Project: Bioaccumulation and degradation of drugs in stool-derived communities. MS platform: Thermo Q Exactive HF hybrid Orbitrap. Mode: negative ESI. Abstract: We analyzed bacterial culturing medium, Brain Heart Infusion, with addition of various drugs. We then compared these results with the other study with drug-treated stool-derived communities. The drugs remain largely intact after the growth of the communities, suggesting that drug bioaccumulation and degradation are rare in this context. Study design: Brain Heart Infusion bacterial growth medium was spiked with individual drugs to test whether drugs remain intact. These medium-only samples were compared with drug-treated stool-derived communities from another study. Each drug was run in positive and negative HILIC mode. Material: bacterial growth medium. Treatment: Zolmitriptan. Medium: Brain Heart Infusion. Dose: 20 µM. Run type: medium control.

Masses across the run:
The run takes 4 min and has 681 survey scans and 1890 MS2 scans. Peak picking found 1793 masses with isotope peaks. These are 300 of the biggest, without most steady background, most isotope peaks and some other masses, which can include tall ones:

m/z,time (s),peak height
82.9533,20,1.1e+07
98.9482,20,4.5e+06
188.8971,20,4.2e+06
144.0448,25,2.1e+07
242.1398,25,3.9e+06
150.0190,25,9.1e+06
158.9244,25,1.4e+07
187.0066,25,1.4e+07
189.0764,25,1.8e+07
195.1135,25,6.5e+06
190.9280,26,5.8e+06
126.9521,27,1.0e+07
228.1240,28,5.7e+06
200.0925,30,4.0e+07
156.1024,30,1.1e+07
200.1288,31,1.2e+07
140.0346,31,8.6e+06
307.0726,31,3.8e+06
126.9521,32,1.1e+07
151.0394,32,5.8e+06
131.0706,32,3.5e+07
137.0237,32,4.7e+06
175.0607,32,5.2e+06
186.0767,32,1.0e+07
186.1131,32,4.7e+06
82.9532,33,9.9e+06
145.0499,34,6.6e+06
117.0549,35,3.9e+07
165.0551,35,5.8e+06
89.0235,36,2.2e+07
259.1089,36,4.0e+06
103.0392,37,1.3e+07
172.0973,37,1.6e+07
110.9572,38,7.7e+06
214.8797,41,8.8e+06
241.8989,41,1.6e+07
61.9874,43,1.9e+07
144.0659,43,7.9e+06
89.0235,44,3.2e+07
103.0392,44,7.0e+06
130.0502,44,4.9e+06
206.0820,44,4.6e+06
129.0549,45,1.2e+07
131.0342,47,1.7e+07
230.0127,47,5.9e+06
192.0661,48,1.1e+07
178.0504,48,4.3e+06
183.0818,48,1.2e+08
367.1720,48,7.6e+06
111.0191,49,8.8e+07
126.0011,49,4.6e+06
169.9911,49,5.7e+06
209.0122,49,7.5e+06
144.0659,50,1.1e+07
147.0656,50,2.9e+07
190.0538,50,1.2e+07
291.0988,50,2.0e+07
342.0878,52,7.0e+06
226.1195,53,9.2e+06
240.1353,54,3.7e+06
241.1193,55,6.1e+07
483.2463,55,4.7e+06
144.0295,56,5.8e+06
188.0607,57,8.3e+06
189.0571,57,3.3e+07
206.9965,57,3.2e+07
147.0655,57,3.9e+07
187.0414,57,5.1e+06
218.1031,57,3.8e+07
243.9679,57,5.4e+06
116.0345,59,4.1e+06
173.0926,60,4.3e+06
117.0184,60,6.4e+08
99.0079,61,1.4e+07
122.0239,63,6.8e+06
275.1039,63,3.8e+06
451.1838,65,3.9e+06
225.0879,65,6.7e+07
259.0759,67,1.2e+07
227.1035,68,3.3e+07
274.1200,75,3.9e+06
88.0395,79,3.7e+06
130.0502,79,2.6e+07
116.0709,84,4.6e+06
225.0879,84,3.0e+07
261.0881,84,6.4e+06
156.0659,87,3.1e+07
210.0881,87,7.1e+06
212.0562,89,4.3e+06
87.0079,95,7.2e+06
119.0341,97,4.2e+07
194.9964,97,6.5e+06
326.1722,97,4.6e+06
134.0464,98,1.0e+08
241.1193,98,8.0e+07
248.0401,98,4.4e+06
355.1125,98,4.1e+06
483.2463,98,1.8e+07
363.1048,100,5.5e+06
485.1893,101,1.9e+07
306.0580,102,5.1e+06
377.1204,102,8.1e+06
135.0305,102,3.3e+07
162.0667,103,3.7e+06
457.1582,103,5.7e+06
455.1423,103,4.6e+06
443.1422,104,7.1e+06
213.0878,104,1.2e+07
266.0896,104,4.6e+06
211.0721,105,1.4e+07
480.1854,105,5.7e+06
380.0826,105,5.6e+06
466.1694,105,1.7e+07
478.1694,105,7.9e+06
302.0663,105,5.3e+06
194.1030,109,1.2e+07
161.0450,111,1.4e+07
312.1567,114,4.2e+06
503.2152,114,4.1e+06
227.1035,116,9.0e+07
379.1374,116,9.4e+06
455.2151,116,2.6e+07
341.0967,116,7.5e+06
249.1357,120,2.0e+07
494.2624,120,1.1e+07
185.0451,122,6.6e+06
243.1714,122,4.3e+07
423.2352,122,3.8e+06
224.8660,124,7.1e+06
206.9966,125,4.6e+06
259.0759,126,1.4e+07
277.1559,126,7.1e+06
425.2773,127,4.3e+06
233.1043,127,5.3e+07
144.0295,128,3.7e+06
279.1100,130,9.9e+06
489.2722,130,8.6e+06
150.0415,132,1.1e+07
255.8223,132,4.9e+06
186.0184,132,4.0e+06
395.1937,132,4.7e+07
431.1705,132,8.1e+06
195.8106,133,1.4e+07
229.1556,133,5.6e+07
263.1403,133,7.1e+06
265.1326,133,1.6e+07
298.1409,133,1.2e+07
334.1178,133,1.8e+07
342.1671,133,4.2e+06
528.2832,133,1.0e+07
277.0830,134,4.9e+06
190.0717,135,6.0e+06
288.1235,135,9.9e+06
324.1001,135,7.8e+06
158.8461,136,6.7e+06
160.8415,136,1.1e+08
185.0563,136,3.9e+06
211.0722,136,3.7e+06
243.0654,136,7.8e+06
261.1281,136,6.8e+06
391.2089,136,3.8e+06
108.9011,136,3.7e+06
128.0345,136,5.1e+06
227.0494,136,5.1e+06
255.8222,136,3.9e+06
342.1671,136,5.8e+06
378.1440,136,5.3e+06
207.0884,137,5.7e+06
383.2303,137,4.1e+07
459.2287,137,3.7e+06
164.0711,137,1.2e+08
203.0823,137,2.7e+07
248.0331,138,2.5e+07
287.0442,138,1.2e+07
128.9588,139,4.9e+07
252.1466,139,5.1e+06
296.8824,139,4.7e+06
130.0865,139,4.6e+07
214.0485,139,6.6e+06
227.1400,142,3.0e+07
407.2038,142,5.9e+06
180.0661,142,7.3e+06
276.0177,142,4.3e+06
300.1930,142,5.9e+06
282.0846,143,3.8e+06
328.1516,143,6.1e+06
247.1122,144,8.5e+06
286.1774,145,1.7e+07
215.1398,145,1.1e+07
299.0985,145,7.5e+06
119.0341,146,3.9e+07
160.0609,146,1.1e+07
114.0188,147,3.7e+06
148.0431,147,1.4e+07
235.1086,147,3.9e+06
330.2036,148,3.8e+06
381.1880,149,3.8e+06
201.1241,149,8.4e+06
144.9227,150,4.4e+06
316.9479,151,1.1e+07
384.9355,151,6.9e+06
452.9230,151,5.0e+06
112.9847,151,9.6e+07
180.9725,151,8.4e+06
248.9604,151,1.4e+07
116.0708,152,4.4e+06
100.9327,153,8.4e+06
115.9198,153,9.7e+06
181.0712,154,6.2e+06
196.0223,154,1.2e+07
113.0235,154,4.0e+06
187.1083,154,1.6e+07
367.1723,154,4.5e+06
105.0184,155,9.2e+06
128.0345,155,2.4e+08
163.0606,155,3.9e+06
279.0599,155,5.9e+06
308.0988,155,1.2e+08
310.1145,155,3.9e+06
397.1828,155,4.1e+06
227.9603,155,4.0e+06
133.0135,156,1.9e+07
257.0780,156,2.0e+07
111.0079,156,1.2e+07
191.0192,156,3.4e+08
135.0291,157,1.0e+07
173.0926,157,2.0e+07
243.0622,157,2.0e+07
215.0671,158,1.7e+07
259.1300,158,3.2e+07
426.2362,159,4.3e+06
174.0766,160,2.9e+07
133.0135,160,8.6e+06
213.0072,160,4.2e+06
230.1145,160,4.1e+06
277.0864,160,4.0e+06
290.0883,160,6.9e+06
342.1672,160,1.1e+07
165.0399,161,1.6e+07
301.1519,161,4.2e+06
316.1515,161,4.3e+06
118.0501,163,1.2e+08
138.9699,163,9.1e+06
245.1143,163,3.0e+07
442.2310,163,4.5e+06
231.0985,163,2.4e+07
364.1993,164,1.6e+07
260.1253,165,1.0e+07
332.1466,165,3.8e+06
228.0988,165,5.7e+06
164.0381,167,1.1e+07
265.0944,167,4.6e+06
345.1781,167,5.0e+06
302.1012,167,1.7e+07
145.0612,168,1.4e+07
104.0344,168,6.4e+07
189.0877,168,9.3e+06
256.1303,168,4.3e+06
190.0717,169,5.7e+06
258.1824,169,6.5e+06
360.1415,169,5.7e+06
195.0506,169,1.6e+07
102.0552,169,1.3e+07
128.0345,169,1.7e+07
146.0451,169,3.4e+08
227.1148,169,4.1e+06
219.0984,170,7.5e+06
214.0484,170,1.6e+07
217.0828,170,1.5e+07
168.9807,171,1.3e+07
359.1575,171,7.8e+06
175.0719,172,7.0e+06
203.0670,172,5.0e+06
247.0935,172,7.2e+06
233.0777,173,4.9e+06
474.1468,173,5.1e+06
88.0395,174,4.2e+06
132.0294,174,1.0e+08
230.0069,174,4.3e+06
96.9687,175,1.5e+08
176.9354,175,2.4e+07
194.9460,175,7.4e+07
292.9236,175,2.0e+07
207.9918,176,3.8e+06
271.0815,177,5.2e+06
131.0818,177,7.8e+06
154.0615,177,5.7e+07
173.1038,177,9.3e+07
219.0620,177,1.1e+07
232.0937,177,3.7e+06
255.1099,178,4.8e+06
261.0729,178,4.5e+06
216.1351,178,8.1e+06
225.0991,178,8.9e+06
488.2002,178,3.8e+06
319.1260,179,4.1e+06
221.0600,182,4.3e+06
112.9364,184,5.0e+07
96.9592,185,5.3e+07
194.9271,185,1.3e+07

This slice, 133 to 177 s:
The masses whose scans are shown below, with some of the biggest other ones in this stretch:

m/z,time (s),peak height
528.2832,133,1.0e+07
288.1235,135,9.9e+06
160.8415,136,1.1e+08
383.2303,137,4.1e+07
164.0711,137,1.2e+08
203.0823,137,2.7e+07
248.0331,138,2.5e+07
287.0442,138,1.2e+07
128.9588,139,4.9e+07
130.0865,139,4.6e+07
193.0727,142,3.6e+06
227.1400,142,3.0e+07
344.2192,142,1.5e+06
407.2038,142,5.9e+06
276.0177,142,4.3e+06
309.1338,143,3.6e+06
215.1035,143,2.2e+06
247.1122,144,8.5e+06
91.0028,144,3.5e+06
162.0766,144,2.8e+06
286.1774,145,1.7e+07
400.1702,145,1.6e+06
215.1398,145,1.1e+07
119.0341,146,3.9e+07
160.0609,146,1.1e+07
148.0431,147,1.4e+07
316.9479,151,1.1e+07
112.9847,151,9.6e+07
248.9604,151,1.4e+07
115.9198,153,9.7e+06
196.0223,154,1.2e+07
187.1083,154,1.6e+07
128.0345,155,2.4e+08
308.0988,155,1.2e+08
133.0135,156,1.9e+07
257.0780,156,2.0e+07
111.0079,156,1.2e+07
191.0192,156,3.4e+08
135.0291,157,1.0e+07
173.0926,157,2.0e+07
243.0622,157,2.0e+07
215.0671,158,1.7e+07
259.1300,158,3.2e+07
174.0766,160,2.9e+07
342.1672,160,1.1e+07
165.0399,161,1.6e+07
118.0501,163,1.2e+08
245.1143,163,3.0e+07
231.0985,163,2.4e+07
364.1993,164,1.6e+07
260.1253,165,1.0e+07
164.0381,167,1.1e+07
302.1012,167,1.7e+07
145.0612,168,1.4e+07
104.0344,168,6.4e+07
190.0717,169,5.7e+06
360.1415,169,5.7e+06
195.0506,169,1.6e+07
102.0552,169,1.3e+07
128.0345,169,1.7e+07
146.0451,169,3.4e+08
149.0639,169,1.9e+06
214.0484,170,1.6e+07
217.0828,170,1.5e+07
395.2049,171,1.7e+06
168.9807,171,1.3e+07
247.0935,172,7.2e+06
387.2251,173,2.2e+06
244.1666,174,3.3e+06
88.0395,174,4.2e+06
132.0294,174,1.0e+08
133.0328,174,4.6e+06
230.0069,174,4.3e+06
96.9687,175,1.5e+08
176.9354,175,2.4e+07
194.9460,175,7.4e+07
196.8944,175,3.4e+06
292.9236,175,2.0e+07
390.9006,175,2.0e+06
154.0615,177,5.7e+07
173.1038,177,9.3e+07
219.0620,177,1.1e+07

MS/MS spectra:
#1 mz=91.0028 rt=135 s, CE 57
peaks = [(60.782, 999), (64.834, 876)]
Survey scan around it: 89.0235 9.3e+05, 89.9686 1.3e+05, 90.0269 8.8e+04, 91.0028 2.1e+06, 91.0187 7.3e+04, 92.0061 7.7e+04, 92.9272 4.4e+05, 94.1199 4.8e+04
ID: Reads as inorganic or metal-containing ion. This scan alone may not settle the call. Confidence 0.69.

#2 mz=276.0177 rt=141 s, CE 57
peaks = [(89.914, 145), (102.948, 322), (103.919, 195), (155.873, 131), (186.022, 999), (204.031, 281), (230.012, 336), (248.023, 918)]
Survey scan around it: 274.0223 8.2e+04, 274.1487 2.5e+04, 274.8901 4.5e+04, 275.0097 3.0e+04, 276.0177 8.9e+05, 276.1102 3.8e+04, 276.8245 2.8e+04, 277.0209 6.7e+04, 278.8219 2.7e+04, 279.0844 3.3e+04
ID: Tentative composition C9H10NO7S-. Confidence 0.67.
Peak assignments:
  248.023 = C8H10NO6S- (loss of CO)
  230.012 = C8H8NO5S- (loss of CH2O2)
  204.031 = C7H10NO4S- (loss of C2O3)
  186.022 = C7H8NO3S- (loss of C2H2O4)

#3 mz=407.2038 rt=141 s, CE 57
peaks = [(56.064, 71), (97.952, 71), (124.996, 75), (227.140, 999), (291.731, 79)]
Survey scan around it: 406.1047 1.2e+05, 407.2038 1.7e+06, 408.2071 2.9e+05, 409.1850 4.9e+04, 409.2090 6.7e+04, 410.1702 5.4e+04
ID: Precursor loses C6H12O6 to 227.140. Formula candidates: C17H31N2O9-, score 0.20.

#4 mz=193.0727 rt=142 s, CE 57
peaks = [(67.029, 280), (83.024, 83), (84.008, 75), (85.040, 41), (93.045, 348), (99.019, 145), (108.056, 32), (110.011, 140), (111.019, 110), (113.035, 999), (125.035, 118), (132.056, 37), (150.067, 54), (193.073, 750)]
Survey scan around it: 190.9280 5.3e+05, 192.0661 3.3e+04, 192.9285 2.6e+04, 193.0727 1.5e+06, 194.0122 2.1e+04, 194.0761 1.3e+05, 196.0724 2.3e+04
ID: Tentatively Cyclo(-Gly-His), O=C1CNC(=O)C(Cc2cnc[nH]2)N1 or a related isomer (C8H10N4O2, [M-H]-). Confidence 0.65.
Peak assignments:
  193.073 = C8H9N4O2- (precursor)
  150.067 = C7H8N3O- (loss of HNCO)
  125.035 = C5H5N2O2- (loss of C3H4N2)
  113.035 = C4H5N2O2- (loss of C4H4N2)
  111.019 = C4H3N2O2- (loss of C4H6N2)
  99.019 = C3H3N2O2- (loss of C5H6N2)
  93.045 = C5H5N2- (loss of C3H4N2O2)
  85.040 = C3H5N2O- (loss of C5H4N2O)
  84.008 = C3H2NO2- (loss of C5H7N3)
  83.024 = C3H3N2O- (loss of C5H6N2O)
  67.029 = C3H3N2- (loss of C5H6N2O2)

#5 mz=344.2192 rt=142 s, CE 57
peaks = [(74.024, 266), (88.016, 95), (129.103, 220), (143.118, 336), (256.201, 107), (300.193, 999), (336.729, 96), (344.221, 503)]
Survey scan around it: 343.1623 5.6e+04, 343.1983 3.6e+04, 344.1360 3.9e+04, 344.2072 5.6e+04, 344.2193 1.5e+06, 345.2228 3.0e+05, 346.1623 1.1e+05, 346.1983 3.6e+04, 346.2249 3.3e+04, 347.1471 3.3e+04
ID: Formula candidates: C16H30N3O5-, score 0.80. Top candidate: [M-H]- of C16H31N3O5. Assuming C16H30N3O5-: fragments: 300.193 C14H26N3O4-, 256.201 C13H26N3O2-, 143.118 C7H15N2O-, 129.103 C6H13N2O-, 74.024 C2H4NO2-.

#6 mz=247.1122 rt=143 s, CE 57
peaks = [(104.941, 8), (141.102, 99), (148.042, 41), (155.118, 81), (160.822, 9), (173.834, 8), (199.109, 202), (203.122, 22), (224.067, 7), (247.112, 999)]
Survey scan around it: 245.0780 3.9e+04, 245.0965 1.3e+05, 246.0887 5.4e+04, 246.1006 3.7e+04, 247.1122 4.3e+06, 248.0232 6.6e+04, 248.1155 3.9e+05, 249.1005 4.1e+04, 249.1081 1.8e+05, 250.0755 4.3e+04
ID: [M-H]- of C10H20N2O3S; probably CSCCC(NC(=O)C(N)C(C)C)C(=O)O or a near isomer. Confidence 0.84.
Peak assignments:
  247.112 = C10H19N2O3S- (precursor)
  203.122 = C9H19N2OS- (loss of CO2)
  199.109 = C9H15N2O3- (loss of CH4S)
  155.118 = C8H15N2O- (loss of C2H4O2S)
  148.042 = C5H10NO2S- (loss of C5H9NO)
  141.102 = C7H13N2O- (loss of C3H6O2S)

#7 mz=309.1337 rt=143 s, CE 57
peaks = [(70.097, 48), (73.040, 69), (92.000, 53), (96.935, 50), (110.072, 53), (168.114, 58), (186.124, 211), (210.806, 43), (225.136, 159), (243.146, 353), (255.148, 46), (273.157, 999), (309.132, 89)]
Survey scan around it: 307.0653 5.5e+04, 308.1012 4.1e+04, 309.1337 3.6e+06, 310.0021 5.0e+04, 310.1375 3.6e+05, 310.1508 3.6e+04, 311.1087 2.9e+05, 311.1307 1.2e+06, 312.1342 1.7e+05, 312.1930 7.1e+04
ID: Ion C11H22ClN4O4-, likely [M+Cl]- of C11H22N4O4; structure open. Confidence 0.71.
Peak assignments:
  309.132 = C11H22ClN4O4- (precursor)
  273.157 = C11H21N4O4- (loss of HCl)
  243.146 = C10H19N4O3- (loss of CH3ClO)
  186.124 = C8H16N3O2- (loss of C3H6ClNO2)
  110.072 = C5H8N3- (loss of C6H14ClNO4)
  73.040 = C2H5N2O-
Ranked candidates for C11H22N4O4 [M+Cl]-:
  CC(C)CC(NC(=O)C(N)CO)C(=O)NCC(N)=O: 0.15
  CCC(C)C(NC(=O)C(N)CO)C(=O)NCC(N)=O (in silico): 0.06
  other: 0.79

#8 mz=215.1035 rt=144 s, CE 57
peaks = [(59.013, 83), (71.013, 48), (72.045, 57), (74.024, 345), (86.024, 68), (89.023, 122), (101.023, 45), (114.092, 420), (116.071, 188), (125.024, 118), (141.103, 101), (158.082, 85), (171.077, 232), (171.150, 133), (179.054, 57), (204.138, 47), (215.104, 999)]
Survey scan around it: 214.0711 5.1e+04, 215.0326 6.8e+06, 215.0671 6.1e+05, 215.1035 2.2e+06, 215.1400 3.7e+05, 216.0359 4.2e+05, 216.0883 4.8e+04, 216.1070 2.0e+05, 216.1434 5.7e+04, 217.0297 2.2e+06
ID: Ion C9H15N2O4-, likely [M-H]- of C9H16N2O4; structure open. Confidence 0.88. Likely class: Carboxylic acids and derivatives. The spectrum may be mixed.
Peak assignments:
  215.104 = C9H15N2O4- (precursor)
  171.077 = C7H11N2O3- (loss of C2H4O)
  158.082 = C7H12NO3- (loss of C2H3NO)
  141.103 = C7H13N2O- (loss of C2H2O3)
  125.024 = C6H5O3- (loss of C3H10N2O)
  116.071 = C5H10NO2- (loss of C4H5NO2)
  114.092 = C6H12NO- (loss of C3H3NO3)
  101.023 = C4H5O3- (loss of C5H10N2O)
  89.023 = C3H5O3- (loss of C6H10N2O)
  86.024 = C3H4NO2- (loss of C6H11NO2)
  74.024 = C2H4NO2- (loss of C7H11NO2)
  72.045 = C3H6NO- (loss of C6H9NO3)
  71.013 = C3H3O2- (loss of C6H12N2O2)
  59.013 = C2H3O2- (loss of C7H12N2O2)

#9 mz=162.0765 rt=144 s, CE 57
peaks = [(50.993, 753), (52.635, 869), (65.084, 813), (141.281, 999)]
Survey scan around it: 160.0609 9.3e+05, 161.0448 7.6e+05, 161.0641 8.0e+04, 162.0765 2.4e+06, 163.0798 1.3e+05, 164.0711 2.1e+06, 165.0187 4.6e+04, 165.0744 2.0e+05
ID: Tentative composition C6H12NO4-. This ion alone may not settle the call. Some main peaks are unassigned, so the spectrum may be mixed.

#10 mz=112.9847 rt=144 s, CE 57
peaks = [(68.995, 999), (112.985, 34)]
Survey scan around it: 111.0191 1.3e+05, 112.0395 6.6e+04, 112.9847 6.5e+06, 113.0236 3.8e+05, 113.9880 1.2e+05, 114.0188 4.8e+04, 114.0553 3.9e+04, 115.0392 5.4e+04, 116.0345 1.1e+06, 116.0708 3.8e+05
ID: [M-H]- of C2HF3O2, probably Trifluoroacetic acid, O=C(O)C(F)(F)F. This scan alone may not settle the call. Confidence 0.77.
Peak assignments:
  112.985 = C2F3O2- (precursor)
  68.995 = CF3- (loss of CO2)
Ranked candidates for C2HF3O2 [M-H]-:
  Trifluoroacetic acid, O=C(O)C(F)(F)F: 0.77
  other: 0.23

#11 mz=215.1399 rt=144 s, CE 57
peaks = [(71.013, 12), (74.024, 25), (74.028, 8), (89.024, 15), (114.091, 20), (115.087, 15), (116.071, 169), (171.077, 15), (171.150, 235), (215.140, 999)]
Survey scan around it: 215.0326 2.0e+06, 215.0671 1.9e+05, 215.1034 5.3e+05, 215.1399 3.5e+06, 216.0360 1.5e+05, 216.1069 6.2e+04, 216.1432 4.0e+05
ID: Tentatively Valylvaline, CC(C)C(N)C(=O)NC(C(=O)O)C(C)C or a related isomer (C10H20N2O3, [M-H]-). Confidence 0.54.
Peak assignments:
  215.140 = C10H19N2O3- (precursor)
  171.150 = C9H19N2O- (loss of CO2)
  171.077 = C7H11N2O3- (loss of C3H8)
  116.071 = C5H10NO2- (loss of C5H9NO)
  115.087 = C5H11N2O- (loss of C5H8O2)
  114.091 = C6H12NO- (loss of C4H7NO2)
  89.024 = C3H5O3- (loss of C7H14N2)
  74.024 = C2H4NO2- (loss of C8H15NO)
  71.013 = C3H3O2- (loss of C7H16N2O)

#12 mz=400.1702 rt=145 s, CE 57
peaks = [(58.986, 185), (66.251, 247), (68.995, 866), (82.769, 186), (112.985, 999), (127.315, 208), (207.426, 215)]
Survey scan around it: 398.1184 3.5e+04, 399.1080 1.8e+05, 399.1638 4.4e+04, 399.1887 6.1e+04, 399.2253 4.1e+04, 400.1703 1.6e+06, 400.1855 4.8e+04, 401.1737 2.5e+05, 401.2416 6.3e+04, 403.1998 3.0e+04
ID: Ion C15H25F3N3O6-, likely [M+CF3COO]- of C13H25N3O4; structure open. This ion alone may not settle the call. Confidence 0.93.
Peak assignments:
  112.985 = C2F3O2-
  68.995 = CF3-

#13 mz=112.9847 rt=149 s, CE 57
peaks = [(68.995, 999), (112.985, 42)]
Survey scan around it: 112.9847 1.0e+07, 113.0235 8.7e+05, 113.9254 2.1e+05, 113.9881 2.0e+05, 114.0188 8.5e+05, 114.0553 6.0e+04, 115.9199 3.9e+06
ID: [M-H]- of C2HF3O2, probably Trifluoroacetic acid, O=C(O)C(F)(F)F. Confidence 0.82.
Peak assignments:
  112.985 = C2F3O2- (precursor)
  68.995 = CF3- (loss of CO2)
Ranked candidates for C2HF3O2 [M-H]-:
  Trifluoroacetic acid, O=C(O)C(F)(F)F: 0.82
  other: 0.18

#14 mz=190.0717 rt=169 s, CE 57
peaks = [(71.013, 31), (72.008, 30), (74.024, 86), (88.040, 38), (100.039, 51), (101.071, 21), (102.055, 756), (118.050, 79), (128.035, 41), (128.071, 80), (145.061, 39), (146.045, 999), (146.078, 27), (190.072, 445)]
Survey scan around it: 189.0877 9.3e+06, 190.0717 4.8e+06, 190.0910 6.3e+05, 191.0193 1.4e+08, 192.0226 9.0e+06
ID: Tentatively N-lactoylthreonine, CC(O)C(=O)NC(C(=O)O)C(C)O (C7H13NO5, [M-H]-). Confidence 0.64.
Peak assignments:
  190.072 = C7H12NO5- (precursor)
  146.045 = C5H8NO4- (loss of C2H4O)
  128.071 = C6H10NO2- (loss of CH2O3)
  128.035 = C5H6NO3- (loss of C2H6O2)
  118.050 = C4H8NO3- (loss of C3H4O2)
  102.055 = C4H8NO2- (loss of C3H4O3)
  100.039 = C4H6NO2- (loss of C3H6O3)
  74.024 = C2H4NO2- (loss of C5H8O3)
Ranked candidates for C7H13NO5 [M-H]-:
  N-lactoylthreonine, CC(O)C(=O)NC(C(=O)O)C(C)O: 0.64
  other: 0.36

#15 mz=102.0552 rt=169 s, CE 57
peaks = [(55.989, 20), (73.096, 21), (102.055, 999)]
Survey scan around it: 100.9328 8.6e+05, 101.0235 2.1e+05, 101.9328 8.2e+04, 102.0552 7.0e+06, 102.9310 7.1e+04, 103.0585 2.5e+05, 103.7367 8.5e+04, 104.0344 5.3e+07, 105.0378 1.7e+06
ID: Composition C4H8NO2-; not identified further. May be an in-source fragment.

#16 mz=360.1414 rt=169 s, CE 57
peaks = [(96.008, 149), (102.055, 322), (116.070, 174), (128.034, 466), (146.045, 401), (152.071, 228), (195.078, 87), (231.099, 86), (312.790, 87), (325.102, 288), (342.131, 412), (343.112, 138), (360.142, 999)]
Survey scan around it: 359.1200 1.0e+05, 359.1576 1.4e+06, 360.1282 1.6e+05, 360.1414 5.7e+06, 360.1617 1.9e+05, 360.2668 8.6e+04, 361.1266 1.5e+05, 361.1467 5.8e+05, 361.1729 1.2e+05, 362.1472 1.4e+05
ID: [M-H]- of C14H23N3O8; probably Asp-Val-Glu, CC(C)C(NC(=O)C(N)CC(=O)O)C(=O)NC(CCC(=O)O)C(=O)O or a near isomer. Confidence 0.70.
Peak assignments:
  360.142 = C14H22N3O8- (precursor)
  343.112 = C14H19N2O8- (loss of NH3)
  342.131 = C14H20N3O7- (loss of H2O)
  325.102 = C14H17N2O7- (loss of H2O + NH3)
  231.099 = C9H15N2O5- (loss of C5H7NO3)
  195.078 = C9H11N2O3- (loss of C5H11NO5)
  152.071 = C8H10NO2-
  146.045 = C5H8NO4-
  128.034 = C5H6NO3-
  116.070 = C5H10NO2-
  102.055 = C4H8NO2-
  96.008 = C4H2NO2-

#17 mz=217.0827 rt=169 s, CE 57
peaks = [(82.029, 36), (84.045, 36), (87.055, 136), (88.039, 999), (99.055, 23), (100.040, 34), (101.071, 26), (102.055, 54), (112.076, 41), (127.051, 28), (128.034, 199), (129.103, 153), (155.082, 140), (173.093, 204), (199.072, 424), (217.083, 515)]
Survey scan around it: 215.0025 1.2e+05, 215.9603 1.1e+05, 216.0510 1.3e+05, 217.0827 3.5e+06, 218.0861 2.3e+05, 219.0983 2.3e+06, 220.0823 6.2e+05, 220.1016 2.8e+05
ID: [M-H]- of C8H14N2O5; probably Alanine glutamate, CC(N)C(=O)NC(CCC(=O)O)C(=O)O or a near isomer. Confidence 0.76. Likely class: Carboxylic acids and derivatives.
Peak assignments:
  217.083 = C8H13N2O5- (precursor)
  199.072 = C8H11N2O4- (loss of H2O)
  173.093 = C7H13N2O3- (loss of CO2)
  155.082 = C7H11N2O2- (loss of CH2O3)
  129.103 = C6H13N2O- (loss of C2O4)
  128.034 = C5H6NO3- (loss of C3H7NO2)
  112.076 = C6H10NO- (loss of C2H3NO4)
  102.055 = C4H8NO2- (loss of C4H5NO3)
  88.039 = C3H6NO2- (loss of C5H7NO3)
  87.055 = C3H7N2O- (loss of C5H6O4)

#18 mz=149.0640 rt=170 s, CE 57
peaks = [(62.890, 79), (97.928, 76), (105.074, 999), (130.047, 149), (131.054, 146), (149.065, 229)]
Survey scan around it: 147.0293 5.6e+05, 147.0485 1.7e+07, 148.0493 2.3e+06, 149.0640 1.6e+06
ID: Tentative composition C6H13O2S-. This scan alone may not settle the call. Confidence 0.74.
Peak assignments:
  149.065 = C6H13O2S- (precursor)
  131.054 = C6H11OS- (loss of H2O)
  105.074 = C5H13S- (loss of CO2)

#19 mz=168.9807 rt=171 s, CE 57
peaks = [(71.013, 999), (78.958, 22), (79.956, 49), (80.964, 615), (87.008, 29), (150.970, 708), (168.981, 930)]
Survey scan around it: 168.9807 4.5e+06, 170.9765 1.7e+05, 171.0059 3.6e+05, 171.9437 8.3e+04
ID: [M-H]- of C3H6O6S, probably 3-sulfolactic acid, O=C(O)C(O)CS(=O)(=O)O. Confidence 0.77.
Peak assignments:
  168.981 = C3H5O6S- (precursor)
  150.970 = C3H3O5S- (loss of H2O)
  80.964 = HO3S- (loss of C3H4O3)
  71.013 = C3H3O2- (loss of H2O4S)
Ranked candidates for C3H6O6S [M-H]-:
  3-sulfolactic acid, O=C(O)C(O)CS(=O)(=O)O: 0.77
  other: 0.23

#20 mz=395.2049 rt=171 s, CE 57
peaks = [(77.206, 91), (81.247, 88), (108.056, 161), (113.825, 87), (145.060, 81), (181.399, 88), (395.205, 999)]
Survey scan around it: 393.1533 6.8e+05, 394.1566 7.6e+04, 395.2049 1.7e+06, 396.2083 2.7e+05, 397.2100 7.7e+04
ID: Composition C17H27N6O5-; not identified further. This scan alone may not settle the call.

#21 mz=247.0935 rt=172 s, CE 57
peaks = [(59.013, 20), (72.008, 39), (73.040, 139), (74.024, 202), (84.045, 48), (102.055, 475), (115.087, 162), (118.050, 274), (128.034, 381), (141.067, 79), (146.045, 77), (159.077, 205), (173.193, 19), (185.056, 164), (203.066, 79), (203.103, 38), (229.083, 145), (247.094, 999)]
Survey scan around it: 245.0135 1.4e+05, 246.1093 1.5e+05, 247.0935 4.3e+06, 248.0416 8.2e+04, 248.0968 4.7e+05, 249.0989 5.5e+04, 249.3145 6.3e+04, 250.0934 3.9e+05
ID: Tentatively Thr-Glu, CC(O)C(N)C(=O)NC(CCC(=O)O)C(=O)O or a related isomer (C9H16N2O6, [M-H]-). Confidence 0.66.
Peak assignments:
  247.094 = C9H15N2O6- (precursor)
  229.083 = C9H13N2O5- (loss of H2O)
  203.103 = C8H15N2O4- (loss of CO2)
  203.066 = C7H11N2O5- (loss of C2H4O)
  185.056 = C7H9N2O4- (loss of C2H6O2)
  159.077 = C6H11N2O3- (loss of C3H4O3)
  146.045 = C5H8NO4- (loss of C4H7NO2)
  141.067 = C6H9N2O2- (loss of C3H6O4)
  128.034 = C5H6NO3- (loss of C4H9NO3)
  118.050 = C4H8NO3- (loss of C5H7NO3)
  115.087 = C5H11N2O- (loss of C4H4O5)
  102.055 = C4H8NO2- (loss of C5H7NO4)
  84.045 = C4H6NO- (loss of C5H9NO5)
  74.024 = C2H4NO2- (loss of C7H11NO4)
  73.040 = C2H5N2O- (loss of C7H10O5)
  72.008 = C2H2NO2- (loss of C7H13NO4)
  59.013 = C2H3O2- (loss of C7H12N2O4)

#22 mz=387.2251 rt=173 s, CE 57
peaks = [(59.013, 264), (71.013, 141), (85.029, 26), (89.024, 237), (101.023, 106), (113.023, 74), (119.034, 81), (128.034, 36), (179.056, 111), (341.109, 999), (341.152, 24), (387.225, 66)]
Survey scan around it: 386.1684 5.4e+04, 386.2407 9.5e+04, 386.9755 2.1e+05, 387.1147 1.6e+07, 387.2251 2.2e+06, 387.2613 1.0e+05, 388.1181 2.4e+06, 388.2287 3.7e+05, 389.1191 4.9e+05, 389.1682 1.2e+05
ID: Probably not a sample metabolite as such: magnesium adduct ion, MgC15H38NO6Cl-. Confidence 0.51. The spectrum may be mixed.

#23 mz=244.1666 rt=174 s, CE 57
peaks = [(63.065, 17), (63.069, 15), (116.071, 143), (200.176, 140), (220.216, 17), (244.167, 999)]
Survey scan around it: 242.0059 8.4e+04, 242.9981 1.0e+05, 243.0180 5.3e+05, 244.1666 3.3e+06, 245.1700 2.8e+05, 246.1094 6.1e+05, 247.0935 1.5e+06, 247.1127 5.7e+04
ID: Tentatively Lysylvaline, CC(C)C(NC(=O)C(N)CCCCN)C(=O)O or a related isomer (C11H23N3O3, [M-H]-). Confidence 0.51.
Peak assignments:
  244.167 = C11H22N3O3- (precursor)
  200.176 = C10H22N3O- (loss of CO2)
  116.071 = C5H10NO2- (loss of C6H12N2O)

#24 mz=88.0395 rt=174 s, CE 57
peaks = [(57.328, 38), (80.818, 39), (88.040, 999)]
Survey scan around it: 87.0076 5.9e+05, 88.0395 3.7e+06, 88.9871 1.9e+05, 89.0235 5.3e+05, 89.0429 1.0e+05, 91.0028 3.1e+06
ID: Tentative composition C3H6NO2-. May be an in-source fragment.

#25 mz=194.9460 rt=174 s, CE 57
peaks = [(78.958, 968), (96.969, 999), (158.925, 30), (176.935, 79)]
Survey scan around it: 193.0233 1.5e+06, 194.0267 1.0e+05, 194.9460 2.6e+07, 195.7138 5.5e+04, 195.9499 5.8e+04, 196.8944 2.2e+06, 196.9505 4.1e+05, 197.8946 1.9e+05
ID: Reads as inorganic or metal-containing ion. Confidence 0.80.

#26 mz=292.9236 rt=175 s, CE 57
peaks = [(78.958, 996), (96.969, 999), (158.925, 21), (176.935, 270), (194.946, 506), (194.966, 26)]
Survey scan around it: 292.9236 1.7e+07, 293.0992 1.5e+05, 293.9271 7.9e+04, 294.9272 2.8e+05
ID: Reads as inorganic or metal-containing ion. Confidence 0.80.

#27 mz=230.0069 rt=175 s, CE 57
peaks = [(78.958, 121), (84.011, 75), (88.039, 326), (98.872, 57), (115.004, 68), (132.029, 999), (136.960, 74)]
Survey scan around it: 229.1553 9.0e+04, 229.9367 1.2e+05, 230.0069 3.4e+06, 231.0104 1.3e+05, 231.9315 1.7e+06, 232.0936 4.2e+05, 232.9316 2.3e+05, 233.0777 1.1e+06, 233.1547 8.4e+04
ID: Ion C4H9NO8P-, likely [M-H]- of C4H10NO8P; structure open. Confidence 0.87. Likely class: Carboxylic acids and derivatives.
Peak assignments:
  132.029 = C4H6NO4- (loss of H3PO4)
  115.004 = C4H3O4-
  88.039 = C3H6NO2- (loss of CH3O6P)
  78.958 = O3P- (loss of C4H9NO5)
Ranked candidates for C4H10NO8P [M-H]-:
  2-amino-3,4-dihydroxy-4-phosphonooxybutanoic acid, NC(C(=O)O)C(O)C(O)OP(=O)(O)O: 0.28
  NC(CC(O)(O)OP(=O)(O)O)C(=O)O (in silico): 0.08
  other: 0.64

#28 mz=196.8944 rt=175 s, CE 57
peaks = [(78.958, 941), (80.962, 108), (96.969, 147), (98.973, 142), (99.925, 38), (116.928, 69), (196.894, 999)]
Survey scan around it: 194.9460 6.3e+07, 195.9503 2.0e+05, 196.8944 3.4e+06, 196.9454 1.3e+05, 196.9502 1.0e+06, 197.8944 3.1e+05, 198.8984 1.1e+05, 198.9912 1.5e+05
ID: Reads as inorganic or metal-containing ion. Confidence 0.80.

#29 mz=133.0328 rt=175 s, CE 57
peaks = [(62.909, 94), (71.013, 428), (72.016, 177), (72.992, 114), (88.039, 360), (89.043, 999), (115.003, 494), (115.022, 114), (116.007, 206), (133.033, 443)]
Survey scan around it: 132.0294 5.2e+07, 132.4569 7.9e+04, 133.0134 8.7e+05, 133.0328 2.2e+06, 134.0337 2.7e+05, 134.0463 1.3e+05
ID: Tentative composition C4H6NO4-. What was isolated is the M+1 isotope of that ion.

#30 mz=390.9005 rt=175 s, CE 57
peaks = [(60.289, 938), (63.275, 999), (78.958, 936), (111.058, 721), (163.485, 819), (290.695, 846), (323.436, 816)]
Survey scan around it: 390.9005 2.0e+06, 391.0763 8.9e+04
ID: Reads as inorganic or metal-containing ion. This scan alone may not settle the call. Confidence 0.78.

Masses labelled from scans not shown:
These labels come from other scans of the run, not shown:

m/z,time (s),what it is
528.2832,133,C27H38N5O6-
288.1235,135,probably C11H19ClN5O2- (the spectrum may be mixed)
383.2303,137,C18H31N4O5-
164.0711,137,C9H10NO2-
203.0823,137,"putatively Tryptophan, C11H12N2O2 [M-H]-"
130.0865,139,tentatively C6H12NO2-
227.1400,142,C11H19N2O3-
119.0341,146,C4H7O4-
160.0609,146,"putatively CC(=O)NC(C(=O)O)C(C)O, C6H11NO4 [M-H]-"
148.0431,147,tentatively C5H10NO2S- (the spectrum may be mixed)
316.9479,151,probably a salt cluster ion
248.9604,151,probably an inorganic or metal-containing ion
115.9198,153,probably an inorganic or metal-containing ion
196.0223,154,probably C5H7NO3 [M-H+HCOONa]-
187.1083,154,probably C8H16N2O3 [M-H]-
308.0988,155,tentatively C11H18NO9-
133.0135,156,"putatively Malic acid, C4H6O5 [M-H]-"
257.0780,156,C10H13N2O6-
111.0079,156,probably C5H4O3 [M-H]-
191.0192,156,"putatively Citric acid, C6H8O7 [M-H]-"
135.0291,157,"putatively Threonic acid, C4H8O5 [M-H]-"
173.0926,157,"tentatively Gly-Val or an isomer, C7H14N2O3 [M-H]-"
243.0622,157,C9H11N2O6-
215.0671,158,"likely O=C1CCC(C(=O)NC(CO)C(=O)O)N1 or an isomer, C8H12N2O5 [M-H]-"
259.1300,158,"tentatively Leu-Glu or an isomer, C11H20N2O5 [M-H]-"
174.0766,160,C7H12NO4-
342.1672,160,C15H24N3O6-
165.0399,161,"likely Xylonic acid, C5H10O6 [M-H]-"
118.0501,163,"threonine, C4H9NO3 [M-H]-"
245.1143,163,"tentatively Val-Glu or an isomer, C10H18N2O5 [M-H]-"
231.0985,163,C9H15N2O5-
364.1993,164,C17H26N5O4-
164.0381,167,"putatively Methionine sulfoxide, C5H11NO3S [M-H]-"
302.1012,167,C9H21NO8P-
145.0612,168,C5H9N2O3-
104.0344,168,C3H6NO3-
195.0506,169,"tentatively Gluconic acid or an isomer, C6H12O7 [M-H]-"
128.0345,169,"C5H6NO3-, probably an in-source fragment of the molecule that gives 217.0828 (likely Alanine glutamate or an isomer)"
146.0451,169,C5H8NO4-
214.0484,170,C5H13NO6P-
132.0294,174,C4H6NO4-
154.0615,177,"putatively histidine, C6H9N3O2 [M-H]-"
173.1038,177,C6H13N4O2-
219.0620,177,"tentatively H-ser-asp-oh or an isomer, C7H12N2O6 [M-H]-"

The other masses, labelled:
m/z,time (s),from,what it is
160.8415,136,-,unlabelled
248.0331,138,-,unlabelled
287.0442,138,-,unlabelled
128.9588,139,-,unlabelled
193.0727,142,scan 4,"tentatively Cyclo(-Gly-His) or an isomer, C8H10N4O2 [M-H]-"
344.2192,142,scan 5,unlabelled
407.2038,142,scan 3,unlabelled
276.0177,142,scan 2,tentatively C9H10NO7S-
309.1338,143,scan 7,probably C11H22N4O4 [M+Cl]-
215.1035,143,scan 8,probably C9H16N2O4 [M-H]- (the spectrum may be mixed)
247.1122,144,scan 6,"likely CSCCC(NC(=O)C(N)C(C)C)C(=O)O or an isomer, C10H20N2O3S [M-H]-"
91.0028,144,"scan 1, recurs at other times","probably an inorganic or metal-containing ion (perhaps background, or a peak's tail)"
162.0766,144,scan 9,tentatively C6H12NO4- (the spectrum may be mixed)
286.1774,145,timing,probably [M-H]- of the molecule that gives 400.1702 (C13H25N3O4)
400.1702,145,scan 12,probably C13H25N3O4 [M+CF3COO]-
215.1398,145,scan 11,"tentatively Valylvaline or an isomer, C10H20N2O3 [M-H]-"
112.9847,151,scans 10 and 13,"likely Trifluoroacetic acid, C2HF3O2 [M-H]-, usually a lab contaminant"
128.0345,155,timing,probably [M-H]- of the molecule that gives 196.0223 (C5H7NO3)
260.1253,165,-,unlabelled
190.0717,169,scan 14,"tentatively N-lactoylthreonine, C7H13NO5 [M-H]-"
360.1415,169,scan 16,"likely Asp-Val-Glu or an isomer, C14H23N3O8 [M-H]-"
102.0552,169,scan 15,probably C4H8NO2-
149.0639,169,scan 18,tentatively C6H13O2S-
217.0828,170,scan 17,"likely Alanine glutamate or an isomer, C8H14N2O5 [M-H]-"
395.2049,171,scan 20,probably C17H27N6O5-
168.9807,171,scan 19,"likely 3-sulfolactic acid, C3H6O6S [M-H]-"
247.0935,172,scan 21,"tentatively Thr-Glu or an isomer, C9H16N2O6 [M-H]-"
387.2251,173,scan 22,probably a magnesium adduct ion
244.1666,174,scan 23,"tentatively Lysylvaline or an isomer, C11H23N3O3 [M-H]-"
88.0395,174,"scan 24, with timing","C3H6NO2-, probably an in-source fragment of the molecule that gives 230.0069 (C4H10NO8P)"
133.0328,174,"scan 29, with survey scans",probably an isotope peak of 132.0294
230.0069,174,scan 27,probably C4H10NO8P [M-H]-
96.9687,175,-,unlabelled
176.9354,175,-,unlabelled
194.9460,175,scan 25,probably an inorganic or metal-containing ion
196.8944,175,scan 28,probably an inorganic or metal-containing ion
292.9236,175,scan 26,probably an inorganic or metal-containing ion
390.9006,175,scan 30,probably an inorganic or metal-containing ion

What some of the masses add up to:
- At 145 s, 2 masses probably come from one molecule, C13H25N3O4: 400.1702 [M+CF3COO]- and 286.1774 [M-H]-.
- At 154 s, 2 masses probably come from one molecule, C5H7NO3: 196.0223 [M-H+HCOONa]- and 128.0345 [M-H]-.
- At 170 s, 2 masses probably come from one molecule, likely Alanine glutamate or an isomer (C8H14N2O5): 217.0828 [M-H]- and 128.0345 fragment.
- At 174 s, 2 masses probably come from one molecule, C4H10NO8P: 230.0069 [M-H]- and 88.0395 fragment.